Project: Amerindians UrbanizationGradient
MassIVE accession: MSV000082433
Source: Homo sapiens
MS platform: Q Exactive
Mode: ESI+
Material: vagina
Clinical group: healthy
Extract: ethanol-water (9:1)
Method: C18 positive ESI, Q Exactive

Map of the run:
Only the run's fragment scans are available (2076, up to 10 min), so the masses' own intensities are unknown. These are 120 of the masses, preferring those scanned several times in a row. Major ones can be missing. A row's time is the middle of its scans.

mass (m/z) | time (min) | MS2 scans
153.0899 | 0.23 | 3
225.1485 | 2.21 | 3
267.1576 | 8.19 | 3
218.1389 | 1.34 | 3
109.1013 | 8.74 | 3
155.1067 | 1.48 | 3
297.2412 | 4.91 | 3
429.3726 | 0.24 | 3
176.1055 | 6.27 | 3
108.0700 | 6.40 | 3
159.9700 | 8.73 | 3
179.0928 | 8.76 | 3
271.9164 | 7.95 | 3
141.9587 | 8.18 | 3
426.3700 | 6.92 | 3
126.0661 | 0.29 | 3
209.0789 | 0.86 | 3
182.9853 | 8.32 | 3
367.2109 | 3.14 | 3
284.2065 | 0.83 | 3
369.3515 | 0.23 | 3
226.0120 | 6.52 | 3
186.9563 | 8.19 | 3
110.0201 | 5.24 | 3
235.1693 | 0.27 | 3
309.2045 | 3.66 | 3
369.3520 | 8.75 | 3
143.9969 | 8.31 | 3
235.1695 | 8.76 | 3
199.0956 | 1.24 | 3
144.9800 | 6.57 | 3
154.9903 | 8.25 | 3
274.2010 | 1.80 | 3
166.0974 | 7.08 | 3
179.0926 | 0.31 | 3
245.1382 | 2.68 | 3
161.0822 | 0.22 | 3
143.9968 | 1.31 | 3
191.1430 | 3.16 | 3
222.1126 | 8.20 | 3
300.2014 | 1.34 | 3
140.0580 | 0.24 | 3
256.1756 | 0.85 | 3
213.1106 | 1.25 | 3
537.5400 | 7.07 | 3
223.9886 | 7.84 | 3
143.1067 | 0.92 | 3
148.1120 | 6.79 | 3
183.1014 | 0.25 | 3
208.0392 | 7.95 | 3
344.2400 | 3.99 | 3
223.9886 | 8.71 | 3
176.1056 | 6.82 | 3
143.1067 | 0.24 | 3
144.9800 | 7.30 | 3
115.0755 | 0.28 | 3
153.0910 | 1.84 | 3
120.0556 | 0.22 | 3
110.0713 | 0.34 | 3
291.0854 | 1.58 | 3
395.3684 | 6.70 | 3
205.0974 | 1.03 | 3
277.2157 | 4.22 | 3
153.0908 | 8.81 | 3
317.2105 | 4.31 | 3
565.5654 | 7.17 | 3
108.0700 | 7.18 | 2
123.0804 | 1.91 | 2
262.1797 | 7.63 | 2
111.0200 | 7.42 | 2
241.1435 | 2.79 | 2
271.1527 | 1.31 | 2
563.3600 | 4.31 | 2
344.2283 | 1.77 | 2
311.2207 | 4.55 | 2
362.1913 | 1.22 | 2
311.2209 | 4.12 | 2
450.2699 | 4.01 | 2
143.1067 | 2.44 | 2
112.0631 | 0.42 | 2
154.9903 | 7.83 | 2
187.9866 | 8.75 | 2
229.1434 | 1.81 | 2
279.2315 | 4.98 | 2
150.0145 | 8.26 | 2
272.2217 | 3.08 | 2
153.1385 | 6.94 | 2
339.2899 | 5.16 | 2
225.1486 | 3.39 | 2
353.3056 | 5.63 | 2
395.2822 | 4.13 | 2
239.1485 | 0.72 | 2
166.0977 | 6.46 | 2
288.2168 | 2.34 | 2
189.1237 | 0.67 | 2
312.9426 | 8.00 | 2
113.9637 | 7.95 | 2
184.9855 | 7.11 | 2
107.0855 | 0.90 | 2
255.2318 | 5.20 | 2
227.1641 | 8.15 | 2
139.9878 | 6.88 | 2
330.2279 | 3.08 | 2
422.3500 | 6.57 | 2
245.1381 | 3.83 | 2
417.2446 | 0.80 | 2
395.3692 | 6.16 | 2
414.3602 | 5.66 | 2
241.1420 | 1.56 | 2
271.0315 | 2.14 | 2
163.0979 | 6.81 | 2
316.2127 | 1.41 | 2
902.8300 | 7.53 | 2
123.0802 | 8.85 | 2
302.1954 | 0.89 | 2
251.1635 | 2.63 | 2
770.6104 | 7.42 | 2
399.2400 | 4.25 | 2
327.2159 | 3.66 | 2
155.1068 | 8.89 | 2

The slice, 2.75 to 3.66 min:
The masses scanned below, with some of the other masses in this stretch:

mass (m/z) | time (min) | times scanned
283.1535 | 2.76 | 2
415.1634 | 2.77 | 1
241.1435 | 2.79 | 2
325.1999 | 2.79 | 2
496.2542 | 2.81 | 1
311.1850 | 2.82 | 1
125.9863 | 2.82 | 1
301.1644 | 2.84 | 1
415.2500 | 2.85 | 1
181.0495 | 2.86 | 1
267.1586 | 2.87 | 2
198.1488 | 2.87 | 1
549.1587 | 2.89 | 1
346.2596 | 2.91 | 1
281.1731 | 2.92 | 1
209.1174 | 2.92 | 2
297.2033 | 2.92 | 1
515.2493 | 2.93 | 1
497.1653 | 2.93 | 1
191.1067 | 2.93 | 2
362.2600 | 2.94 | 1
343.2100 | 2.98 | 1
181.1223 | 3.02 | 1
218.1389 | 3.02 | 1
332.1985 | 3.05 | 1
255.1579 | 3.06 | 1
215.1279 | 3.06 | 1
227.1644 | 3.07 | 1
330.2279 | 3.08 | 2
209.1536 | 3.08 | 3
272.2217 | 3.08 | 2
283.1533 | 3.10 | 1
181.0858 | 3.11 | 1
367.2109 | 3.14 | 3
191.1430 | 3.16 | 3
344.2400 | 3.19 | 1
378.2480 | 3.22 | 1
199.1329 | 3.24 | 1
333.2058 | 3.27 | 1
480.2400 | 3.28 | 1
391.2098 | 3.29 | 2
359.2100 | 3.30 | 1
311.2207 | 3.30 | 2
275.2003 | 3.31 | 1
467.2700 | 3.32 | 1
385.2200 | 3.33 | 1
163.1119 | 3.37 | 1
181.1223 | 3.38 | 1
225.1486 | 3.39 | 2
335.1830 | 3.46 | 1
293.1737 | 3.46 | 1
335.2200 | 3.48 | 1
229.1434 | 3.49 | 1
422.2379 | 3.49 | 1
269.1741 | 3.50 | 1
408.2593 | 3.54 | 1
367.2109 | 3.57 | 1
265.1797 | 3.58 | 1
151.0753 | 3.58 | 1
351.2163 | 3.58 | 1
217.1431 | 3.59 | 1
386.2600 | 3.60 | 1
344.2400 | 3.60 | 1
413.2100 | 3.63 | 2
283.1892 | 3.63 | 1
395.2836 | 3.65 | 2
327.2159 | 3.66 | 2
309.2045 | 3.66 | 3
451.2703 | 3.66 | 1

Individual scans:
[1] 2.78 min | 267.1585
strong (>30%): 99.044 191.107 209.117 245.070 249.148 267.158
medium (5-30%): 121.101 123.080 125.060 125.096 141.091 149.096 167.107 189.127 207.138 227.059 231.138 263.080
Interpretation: Likely formula C15H22O4 ([M+H]+, ion C15H23O4+).
Assigned peaks:
- 99.044 C5H7O2+
- 125.060 C7H9O2+
- 141.091 C8H13O2+
- 149.096 C10H13O+
- 167.107 C10H15O2+
- 189.127 C13H17O+ (loss of C2H6O3)
- 191.107 C12H15O2+ (loss of C3H8O2)
- 207.138 C13H19O2+ (loss of C2H4O2)
- 209.117 C12H17O3+ (loss of C3H6O)
- 231.138 C15H19O2+ (loss of 2 H2O)
- 249.148 C15H21O3+ (loss of H2O)
- 267.158 C15H23O4+ precursor

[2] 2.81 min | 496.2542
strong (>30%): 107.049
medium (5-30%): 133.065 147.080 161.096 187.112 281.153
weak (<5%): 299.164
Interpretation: [M+NH4]+ of C25H34O9; a weak lead is OCC1OC(OC(CCc2ccc(O)cc2)CC(O)CCc2ccc(O)cc2)C(O)C(O)C1O or something close to it.
Assigned peaks:
- 107.049 C7H7O+
- 133.065 C9H9O+
- 147.080 C10H11O+
- 161.096 C11H13O+
- 187.112 C13H15O+

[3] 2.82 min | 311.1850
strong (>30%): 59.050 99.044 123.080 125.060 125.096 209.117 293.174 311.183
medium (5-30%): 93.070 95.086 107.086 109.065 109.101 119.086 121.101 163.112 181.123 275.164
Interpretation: Best ion formula, uncertain: C17H27O5+. This scan alone may not settle the call.
Assigned peaks:
- 59.050 C3H7O+
- 93.070 C7H9+
- 95.086 C7H11+
- 99.044 C5H7O2+
- 107.086 C8H11+
- 109.065 C7H9O+
- 109.101 C8H13+
- 119.086 C9H11+
- 125.060 C7H9O2+
- 163.112 C11H15O+
- 181.123 C11H17O2+
- 209.117 C12H17O3+
- 275.164 C17H23O3+ (loss of 2 H2O)
- 293.174 C17H25O4+ (loss of H2O)
- 311.183 C17H27O5+ precursor

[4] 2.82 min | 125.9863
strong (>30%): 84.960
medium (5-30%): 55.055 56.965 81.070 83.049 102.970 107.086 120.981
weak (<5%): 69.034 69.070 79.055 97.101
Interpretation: Formula: undetermined. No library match.

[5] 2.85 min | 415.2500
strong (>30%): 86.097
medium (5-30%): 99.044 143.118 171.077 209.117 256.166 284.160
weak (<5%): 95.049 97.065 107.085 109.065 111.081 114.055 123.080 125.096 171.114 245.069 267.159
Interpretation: Small ions: 171.077 C7H11N2O3+, 86.097 C5H12N+. Formula: undetermined. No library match.

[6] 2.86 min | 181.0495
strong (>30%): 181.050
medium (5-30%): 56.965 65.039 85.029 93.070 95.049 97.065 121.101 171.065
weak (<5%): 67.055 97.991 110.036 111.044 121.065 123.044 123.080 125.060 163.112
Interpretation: Tentatively Syringic acid, COc1cc(C(=O)O)cc(OC)c1O (C9H10O5, [M+H-H2O]+).
Assigned peaks:
- 65.039 C5H5+
- 67.055 C5H7+
- 85.029 C4H5O2+ (loss of C5H4O2)
- 93.070 C7H9+ (loss of C2O4)
- 95.049 C6H7O+ (loss of C3H2O3)
- 97.065 C6H9O+ (loss of C3O3)
- 110.036 C6H6O2+•
- 111.044 C6H7O2+ (loss of C3H2O2)
- 123.044 C7H7O2+ (loss of C2H2O2)
- 125.060 C7H9O2+ (loss of C2O2)
- 181.050 C9H9O4+ precursor
Ranked candidates for C9H10O5 [M+H-H2O]+:
- 0.56 Syringic acid, COc1cc(C(=O)O)cc(OC)c1O
- 0.05 3-Hydroxy-4,5-dimethoxybenzoic acid, COc1cc(C(=O)O)cc(O)c1OC
- 0.39 something else

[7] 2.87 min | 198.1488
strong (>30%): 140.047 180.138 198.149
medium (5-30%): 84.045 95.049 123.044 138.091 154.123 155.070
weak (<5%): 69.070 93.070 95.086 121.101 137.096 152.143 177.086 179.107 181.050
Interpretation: The ion is C11H20NO2+.

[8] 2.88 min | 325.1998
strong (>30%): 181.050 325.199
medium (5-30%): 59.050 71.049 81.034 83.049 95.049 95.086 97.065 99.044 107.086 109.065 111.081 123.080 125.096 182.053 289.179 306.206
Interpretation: Best ion formula, uncertain: C18H29O5+. Another ion of the same compound would help confirm this.
Assigned peaks:
- 59.050 C3H7O+
- 71.049 C4H7O+
- 81.034 C5H5O+
- 83.049 C5H7O+
- 95.049 C6H7O+
- 95.086 C7H11+
- 97.065 C6H9O+
- 99.044 C5H7O2+
- 107.086 C8H11+
- 109.065 C7H9O+
- 111.081 C7H11O+
- 181.050 C9H9O4+
- 289.179 C18H25O3+ (loss of 2 H2O)
- 325.199 C18H29O5+ precursor

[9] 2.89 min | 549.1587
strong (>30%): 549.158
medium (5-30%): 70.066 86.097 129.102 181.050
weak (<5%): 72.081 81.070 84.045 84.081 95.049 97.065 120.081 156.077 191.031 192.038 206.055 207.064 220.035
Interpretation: Small ions: 129.102 C6H13N2O+, 120.081 C8H10N+, 97.065 C6H9O+, 86.097 C5H12N+, 84.081 C5H10N+, 84.045 C4H6NO+, 81.070 C6H9+, 72.081 C4H10N+, 70.066 C4H8N+. Ranked ion formulas (unconfirmed): C20H30N4O12P+, score 0.09. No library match.

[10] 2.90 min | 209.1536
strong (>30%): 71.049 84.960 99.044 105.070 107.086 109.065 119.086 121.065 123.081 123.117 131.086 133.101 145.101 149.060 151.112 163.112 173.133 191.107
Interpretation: Likely formula C13H20O2 ([M+H]+, ion C13H21O2+).
Assigned peaks:
- 71.049 C4H7O+
- 99.044 C5H7O2+
- 105.070 C8H9+
- 107.086 C8H11+
- 109.065 C7H9O+
- 119.086 C9H11+ (loss of C4H10O2)
- 121.065 C8H9O+ (loss of C5H12O)
- 123.117 C9H15+ (loss of C4H6O2)
- 131.086 C10H11+
- 145.101 C11H13+
- 151.112 C10H15O+ (loss of C3H6O)
- 163.112 C11H15O+ (loss of C2H6O)
- 173.133 C13H17+ (loss of 2 H2O)
Ranked candidates for C13H20O2 [M+H]+:
- 0.04 CC(=O)C=CC12OC1(C)CCCC2(C)C
- 0.04 CC(=O)C=CC1C(C)=CC(O)CC1(C)C
- 0.04 CC(=O)C=CC1C(C)=CCC(O)C1(C)C
- 0.88 something else

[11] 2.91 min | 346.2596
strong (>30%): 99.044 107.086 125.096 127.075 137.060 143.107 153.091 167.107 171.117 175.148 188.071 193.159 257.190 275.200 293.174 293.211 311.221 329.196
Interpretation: Likely formula C18H32O5 ([M+NH4]+, ion C18H36NO5+).
Assigned peaks:
- 99.044 C5H7O2+
- 107.086 C8H11+
- 127.075 C7H11O2+
- 137.060 C8H9O2+
- 143.107 C8H15O2+
- 153.091 C9H13O2+
- 167.107 C10H15O2+
- 171.117 C13H15+
- 175.148 C13H19+
- 257.190 C18H25O+
- 275.200 C18H27O2+
- 293.211 C18H29O3+ (loss of 2 H2O + NH3)
- 311.221 C18H31O4+ (loss of H2O + NH3)

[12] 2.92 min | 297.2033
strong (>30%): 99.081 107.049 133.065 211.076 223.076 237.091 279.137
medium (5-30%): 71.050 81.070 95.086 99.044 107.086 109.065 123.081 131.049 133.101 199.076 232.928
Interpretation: Small ions: 95.086 C7H11+, 81.070 C6H9+, 71.050 C4H7O+. Formula: undetermined. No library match.

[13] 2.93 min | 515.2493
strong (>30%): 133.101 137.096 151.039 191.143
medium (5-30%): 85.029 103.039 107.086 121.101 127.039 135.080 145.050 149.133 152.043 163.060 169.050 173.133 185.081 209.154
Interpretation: Likely formula C25H38O11 ([M+H]+, ion C25H39O11+).
Assigned peaks:
- 85.029 C4H5O2+
- 103.039 C4H7O3+
- 107.086 C8H11+
- 127.039 C6H7O3+
- 135.080 C9H11O+
- 137.096 C9H13O+
- 145.050 C6H9O4+
- 149.133 C11H17+
- 151.039 C8H7O3+
- 163.060 C6H11O5+
- 169.050 C8H9O4+
- 173.133 C13H17+
- 185.081 C9H13O4+
- 191.143 C13H19O+
- 209.154 C13H21O2+
Ranked candidates for C25H38O11 [M+H]+:
- 0.08 CC1=CC(=O)CC(C)(C)C1C=CC(C)OC1OC(CO)C(O)C(OC(=O)CC(C)(O)CC(=O)O)C1O (in silico)
- 0.07 CC1=CC(=O)CC(C)(C)C1C=CC(C)OC1OC(COC(=O)CC(C)(O)CC(=O)O)C(O)C(O)C1O (in silico)
- 0.85 something else

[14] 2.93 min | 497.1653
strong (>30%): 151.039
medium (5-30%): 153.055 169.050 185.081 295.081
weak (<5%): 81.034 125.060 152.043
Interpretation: [M+H]+ of C23H28O12; a weak lead is COc1cc(C(=O)OCC2OC(Oc3cc(OC)c(OC)c(OC)c3)C(O)C(O)C2O)ccc1O or something close to it.
Assigned peaks:
- 125.060 C7H9O2+
- 151.039 C8H7O3+
- 153.055 C8H9O3+
- 169.050 C8H9O4+
- 185.081 C9H13O4+
- 295.081 C14H15O7+

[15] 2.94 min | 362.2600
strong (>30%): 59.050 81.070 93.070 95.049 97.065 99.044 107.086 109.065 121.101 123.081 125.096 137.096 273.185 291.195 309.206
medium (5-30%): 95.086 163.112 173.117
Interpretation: Small ions: 107.086 C8H11+, 95.086 C7H11+, 93.070 C7H9+, 81.070 C6H9+, 59.050 C3H7O+. Formula: undetermined. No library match.

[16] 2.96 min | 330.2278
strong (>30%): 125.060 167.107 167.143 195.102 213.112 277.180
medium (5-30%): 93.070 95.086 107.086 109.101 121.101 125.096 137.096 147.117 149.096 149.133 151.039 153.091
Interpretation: Likely formula C17H28O5 ([M+NH4]+, ion C17H32NO5+).
Assigned peaks:
- 93.070 C7H9+
- 95.086 C7H11+
- 107.086 C8H11+
- 109.101 C8H13+
- 125.060 C7H9O2+
- 137.096 C9H13O+
- 147.117 C11H15+
- 149.096 C10H13O+
- 149.133 C11H17+
- 151.039 C8H7O3+
- 153.091 C9H13O2+
- 167.107 C10H15O2+
- 167.143 C11H19O+
- 213.112 C11H17O4+
- 277.180 C17H25O3+ (loss of 2 H2O + NH3)

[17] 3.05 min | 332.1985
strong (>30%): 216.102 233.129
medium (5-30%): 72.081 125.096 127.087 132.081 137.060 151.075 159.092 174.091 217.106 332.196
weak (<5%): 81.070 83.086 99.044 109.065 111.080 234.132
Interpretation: Likely formula C18H25N3O3 ([M+H]+, ion C18H26N3O3+).
Assigned peaks:
- 72.081 C4H10N+
- 99.044 C5H7O2+
- 109.065 C7H9O+
- 111.080 C7H11O+
- 127.087 C6H11N2O+
- 132.081 C9H10N+
- 137.060 C8H9O2+
- 151.075 C9H11O2+
- 159.092 C10H11N2+
- 174.091 C11H12NO+
- 216.102 C13H14NO2+
- 233.129 C13H17N2O2+ (loss of C5H9NO)
- 332.196 C18H26N3O3+ precursor

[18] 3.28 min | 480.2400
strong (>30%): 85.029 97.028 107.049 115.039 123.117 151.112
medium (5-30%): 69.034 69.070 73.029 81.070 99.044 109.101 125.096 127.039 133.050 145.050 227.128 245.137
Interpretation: Small ions: 123.117 C9H15+, 115.039 C5H7O3+, 109.101 C8H13+, 85.029 C4H5O2+, 81.070 C6H9+, 73.029 C3H5O2+, 69.070 C5H9+, 69.034 C4H5O+. Ranked ion formulas (unconfirmed): C25H38NO6S+, score 0.22. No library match.

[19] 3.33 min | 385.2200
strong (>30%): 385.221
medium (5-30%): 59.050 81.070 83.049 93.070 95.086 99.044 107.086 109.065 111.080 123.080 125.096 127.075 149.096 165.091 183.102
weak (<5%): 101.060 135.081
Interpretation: The ion is C20H33O7+. Another ion of the same compound would help confirm this.
Assigned peaks:
- 59.050 C3H7O+
- 81.070 C6H9+
- 83.049 C5H7O+
- 93.070 C7H9+
- 95.086 C7H11+
- 99.044 C5H7O2+
- 101.060 C5H9O2+
- 107.086 C8H11+
- 109.065 C7H9O+
- 111.080 C7H11O+
- 127.075 C7H11O2+
- 135.081 C9H11O+
- 149.096 C10H13O+
- 165.091 C10H13O2+
- 183.102 C10H15O3+
- 385.221 C20H33O7+ precursor

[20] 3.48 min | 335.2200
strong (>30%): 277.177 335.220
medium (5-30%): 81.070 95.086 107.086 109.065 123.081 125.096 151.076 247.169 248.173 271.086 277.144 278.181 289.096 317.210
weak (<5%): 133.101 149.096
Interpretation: Likely formula C18H32O4 ([M+Na]+, ion C18H32NaO4+).
Assigned peaks:
- 81.070 C6H9+
- 95.086 C7H11+
- 107.086 C8H11+
- 109.065 C7H9O+
- 149.096 C10H13O+
- 151.076 C9H11O2+
- 247.169 C16H23O2+
- 277.177 C15H26NaO3+ (loss of C3H6O)
- 317.210 C18H30NaO3+ (loss of H2O)
- 335.220 C18H32NaO4+ precursor

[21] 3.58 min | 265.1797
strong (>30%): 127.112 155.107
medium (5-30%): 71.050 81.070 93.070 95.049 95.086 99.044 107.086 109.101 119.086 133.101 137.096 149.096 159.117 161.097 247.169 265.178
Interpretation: The ion is C16H25O3+.
Assigned peaks:
- 71.050 C4H7O+
- 81.070 C6H9+
- 93.070 C7H9+
- 95.049 C6H7O+
- 95.086 C7H11+
- 99.044 C5H7O2+
- 107.086 C8H11+
- 109.101 C8H13+
- 119.086 C9H11+
- 127.112 C8H15O+
- 137.096 C9H13O+
- 149.096 C10H13O+
- 155.107 C9H15O2+
- 159.117 C12H15+
- 161.097 C11H13O+
- 247.169 C16H23O2+ (loss of H2O)
- 265.178 C16H25O3+ precursor

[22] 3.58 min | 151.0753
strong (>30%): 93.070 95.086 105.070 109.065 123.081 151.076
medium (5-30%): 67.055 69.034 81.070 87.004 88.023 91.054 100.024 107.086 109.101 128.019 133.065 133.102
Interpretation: The ion is C9H11O2+.
Assigned peaks:
- 67.055 C5H7+ (loss of C4H4O2)
- 69.034 C4H5O+ (loss of C5H6O)
- 81.070 C6H9+ (loss of C3H2O2)
- 91.054 C7H7+ (loss of C2H4O2)
- 93.070 C7H9+ (loss of C2H2O2)
- 95.086 C7H11+ (loss of C2O2)
- 105.070 C8H9+ (loss of CH2O2)
- 107.086 C8H11+ (loss of CO2)
- 109.065 C7H9O+ (loss of C2H2O)
- 133.065 C9H9O+ (loss of H2O)
- 151.076 C9H11O2+ precursor

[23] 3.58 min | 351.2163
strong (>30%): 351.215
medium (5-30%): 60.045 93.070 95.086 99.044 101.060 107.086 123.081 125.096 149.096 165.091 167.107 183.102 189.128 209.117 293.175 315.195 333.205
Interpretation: The ion is C20H31O5+.
Assigned peaks:
- 93.070 C7H9+
- 95.086 C7H11+
- 99.044 C5H7O2+
- 101.060 C5H9O2+
- 107.086 C8H11+
- 149.096 C10H13O+
- 165.091 C10H13O2+
- 167.107 C10H15O2+
- 183.102 C10H15O3+
- 189.128 C13H17O+
- 209.117 C12H17O3+
- 293.175 C17H25O4+ (loss of C3H6O)
- 315.195 C20H27O3+ (loss of 2 H2O)
- 333.205 C20H29O4+ (loss of H2O)
- 351.215 C20H31O5+ precursor

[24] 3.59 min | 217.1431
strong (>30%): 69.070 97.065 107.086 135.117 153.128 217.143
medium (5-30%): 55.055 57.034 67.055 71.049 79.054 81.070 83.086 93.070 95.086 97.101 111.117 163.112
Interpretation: The ion is C11H21O4+.
Assigned peaks:
- 55.055 C4H7+
- 57.034 C3H5O+
- 67.055 C5H7+
- 69.070 C5H9+
- 71.049 C4H7O+
- 79.054 C6H7+
- 81.070 C6H9+
- 83.086 C6H11+
- 93.070 C7H9+
- 95.086 C7H11+
- 97.065 C6H9O+
- 97.101 C7H13+
- 107.086 C8H11+
- 111.117 C8H15+
- 135.117 C10H15+
- 153.128 C10H17O+ (loss of CH2O2 + H2O)
- 163.112 C11H15O+ (loss of 3 H2O)
- 217.143 C11H21O4+ precursor

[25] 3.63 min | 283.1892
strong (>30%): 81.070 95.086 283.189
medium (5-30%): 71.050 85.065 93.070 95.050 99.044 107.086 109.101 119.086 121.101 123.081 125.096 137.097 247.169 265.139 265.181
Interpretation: The ion is C16H27O4+.
Assigned peaks:
- 71.050 C4H7O+
- 81.070 C6H9+
- 85.065 C5H9O+
- 93.070 C7H9+
- 95.050 C6H7O+
- 95.086 C7H11+
- 99.044 C5H7O2+
- 107.086 C8H11+
- 109.101 C8H13+
- 119.086 C9H11+
- 137.097 C9H13O+
- 247.169 C16H23O2+ (loss of 2 H2O)
- 265.181 C16H25O3+ (loss of H2O)
- 283.189 C16H27O4+ precursor

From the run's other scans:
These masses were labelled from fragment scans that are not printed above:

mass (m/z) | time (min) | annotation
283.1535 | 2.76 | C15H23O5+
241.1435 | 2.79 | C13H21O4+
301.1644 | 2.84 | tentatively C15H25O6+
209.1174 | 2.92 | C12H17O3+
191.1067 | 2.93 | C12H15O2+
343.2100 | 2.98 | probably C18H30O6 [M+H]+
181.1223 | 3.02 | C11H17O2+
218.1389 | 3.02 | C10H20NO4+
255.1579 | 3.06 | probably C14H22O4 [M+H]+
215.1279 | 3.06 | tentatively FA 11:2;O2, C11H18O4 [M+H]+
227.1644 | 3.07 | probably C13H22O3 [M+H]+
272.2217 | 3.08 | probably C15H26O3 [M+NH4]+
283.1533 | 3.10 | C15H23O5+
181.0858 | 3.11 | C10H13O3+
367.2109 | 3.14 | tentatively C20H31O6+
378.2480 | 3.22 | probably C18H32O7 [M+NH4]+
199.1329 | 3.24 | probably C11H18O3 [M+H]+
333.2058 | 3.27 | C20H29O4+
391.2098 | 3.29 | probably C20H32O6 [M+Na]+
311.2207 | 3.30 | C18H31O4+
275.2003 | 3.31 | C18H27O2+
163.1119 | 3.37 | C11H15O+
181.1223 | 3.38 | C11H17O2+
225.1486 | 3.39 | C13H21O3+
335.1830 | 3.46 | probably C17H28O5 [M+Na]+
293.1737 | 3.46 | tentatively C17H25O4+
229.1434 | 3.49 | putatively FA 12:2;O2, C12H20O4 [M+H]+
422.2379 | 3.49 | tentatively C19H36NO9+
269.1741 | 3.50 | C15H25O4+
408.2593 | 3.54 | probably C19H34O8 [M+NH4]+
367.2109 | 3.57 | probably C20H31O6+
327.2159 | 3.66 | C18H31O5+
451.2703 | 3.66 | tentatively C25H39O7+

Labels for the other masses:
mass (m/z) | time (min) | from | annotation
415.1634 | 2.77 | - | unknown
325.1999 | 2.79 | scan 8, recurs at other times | tentatively C18H29O5+ (perhaps background, or a peak's tail)
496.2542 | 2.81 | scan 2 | tentatively OCC1OC(OC(CCc2ccc(O)cc2)CC(O)CCc2ccc(O)cc2)C(O)C(O)C1O or an isomer, C25H34O9 [M+NH4]+
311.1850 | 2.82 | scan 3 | tentatively C17H27O5+
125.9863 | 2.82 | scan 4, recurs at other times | unknown (perhaps background, or a peak's tail)
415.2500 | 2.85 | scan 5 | unknown
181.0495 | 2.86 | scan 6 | tentatively Syringic acid, C9H10O5 [M+H-H2O]+
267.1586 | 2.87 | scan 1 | probably C15H22O4 [M+H]+
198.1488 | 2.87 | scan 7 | probably C11H20NO2+
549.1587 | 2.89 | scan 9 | unknown
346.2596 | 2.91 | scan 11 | probably C18H32O5 [M+NH4]+
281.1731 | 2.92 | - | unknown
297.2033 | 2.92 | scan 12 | unknown
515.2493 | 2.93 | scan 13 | probably C25H38O11 [M+H]+
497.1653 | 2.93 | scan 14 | tentatively COc1cc(C(=O)OCC2OC(Oc3cc(OC)c(OC)c(OC)c3)C(O)C(O)C2O)ccc1O or an isomer, C23H28O12 [M+H]+
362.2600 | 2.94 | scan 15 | unknown
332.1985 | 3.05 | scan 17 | probably C18H25N3O3 [M+H]+
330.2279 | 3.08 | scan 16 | probably C17H28O5 [M+NH4]+
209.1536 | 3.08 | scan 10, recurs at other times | probably C13H20O2 [M+H]+ (perhaps background, or a peak's tail)
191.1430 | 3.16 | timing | probably [M+H-2H2O]+ of the molecule that gives 227.1644 (C13H22O3)
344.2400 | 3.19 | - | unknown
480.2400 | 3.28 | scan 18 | unknown
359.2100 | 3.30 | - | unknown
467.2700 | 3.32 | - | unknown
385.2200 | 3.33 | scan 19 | probably C20H33O7+
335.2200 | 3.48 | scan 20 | probably C18H32O4 [M+Na]+
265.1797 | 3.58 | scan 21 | C16H25O3+
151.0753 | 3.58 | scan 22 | C9H11O2+
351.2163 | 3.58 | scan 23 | C20H31O5+
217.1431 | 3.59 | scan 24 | C11H21O4+
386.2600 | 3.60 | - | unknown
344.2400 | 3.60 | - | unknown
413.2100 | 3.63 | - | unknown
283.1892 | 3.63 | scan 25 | C16H27O4+
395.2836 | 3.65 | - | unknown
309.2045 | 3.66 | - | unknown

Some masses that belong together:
- At 3.07 min, 2 masses probably come from one molecule, C13H22O3: 227.1644 [M+H]+ and 191.1430 [M+H-2H2O]+.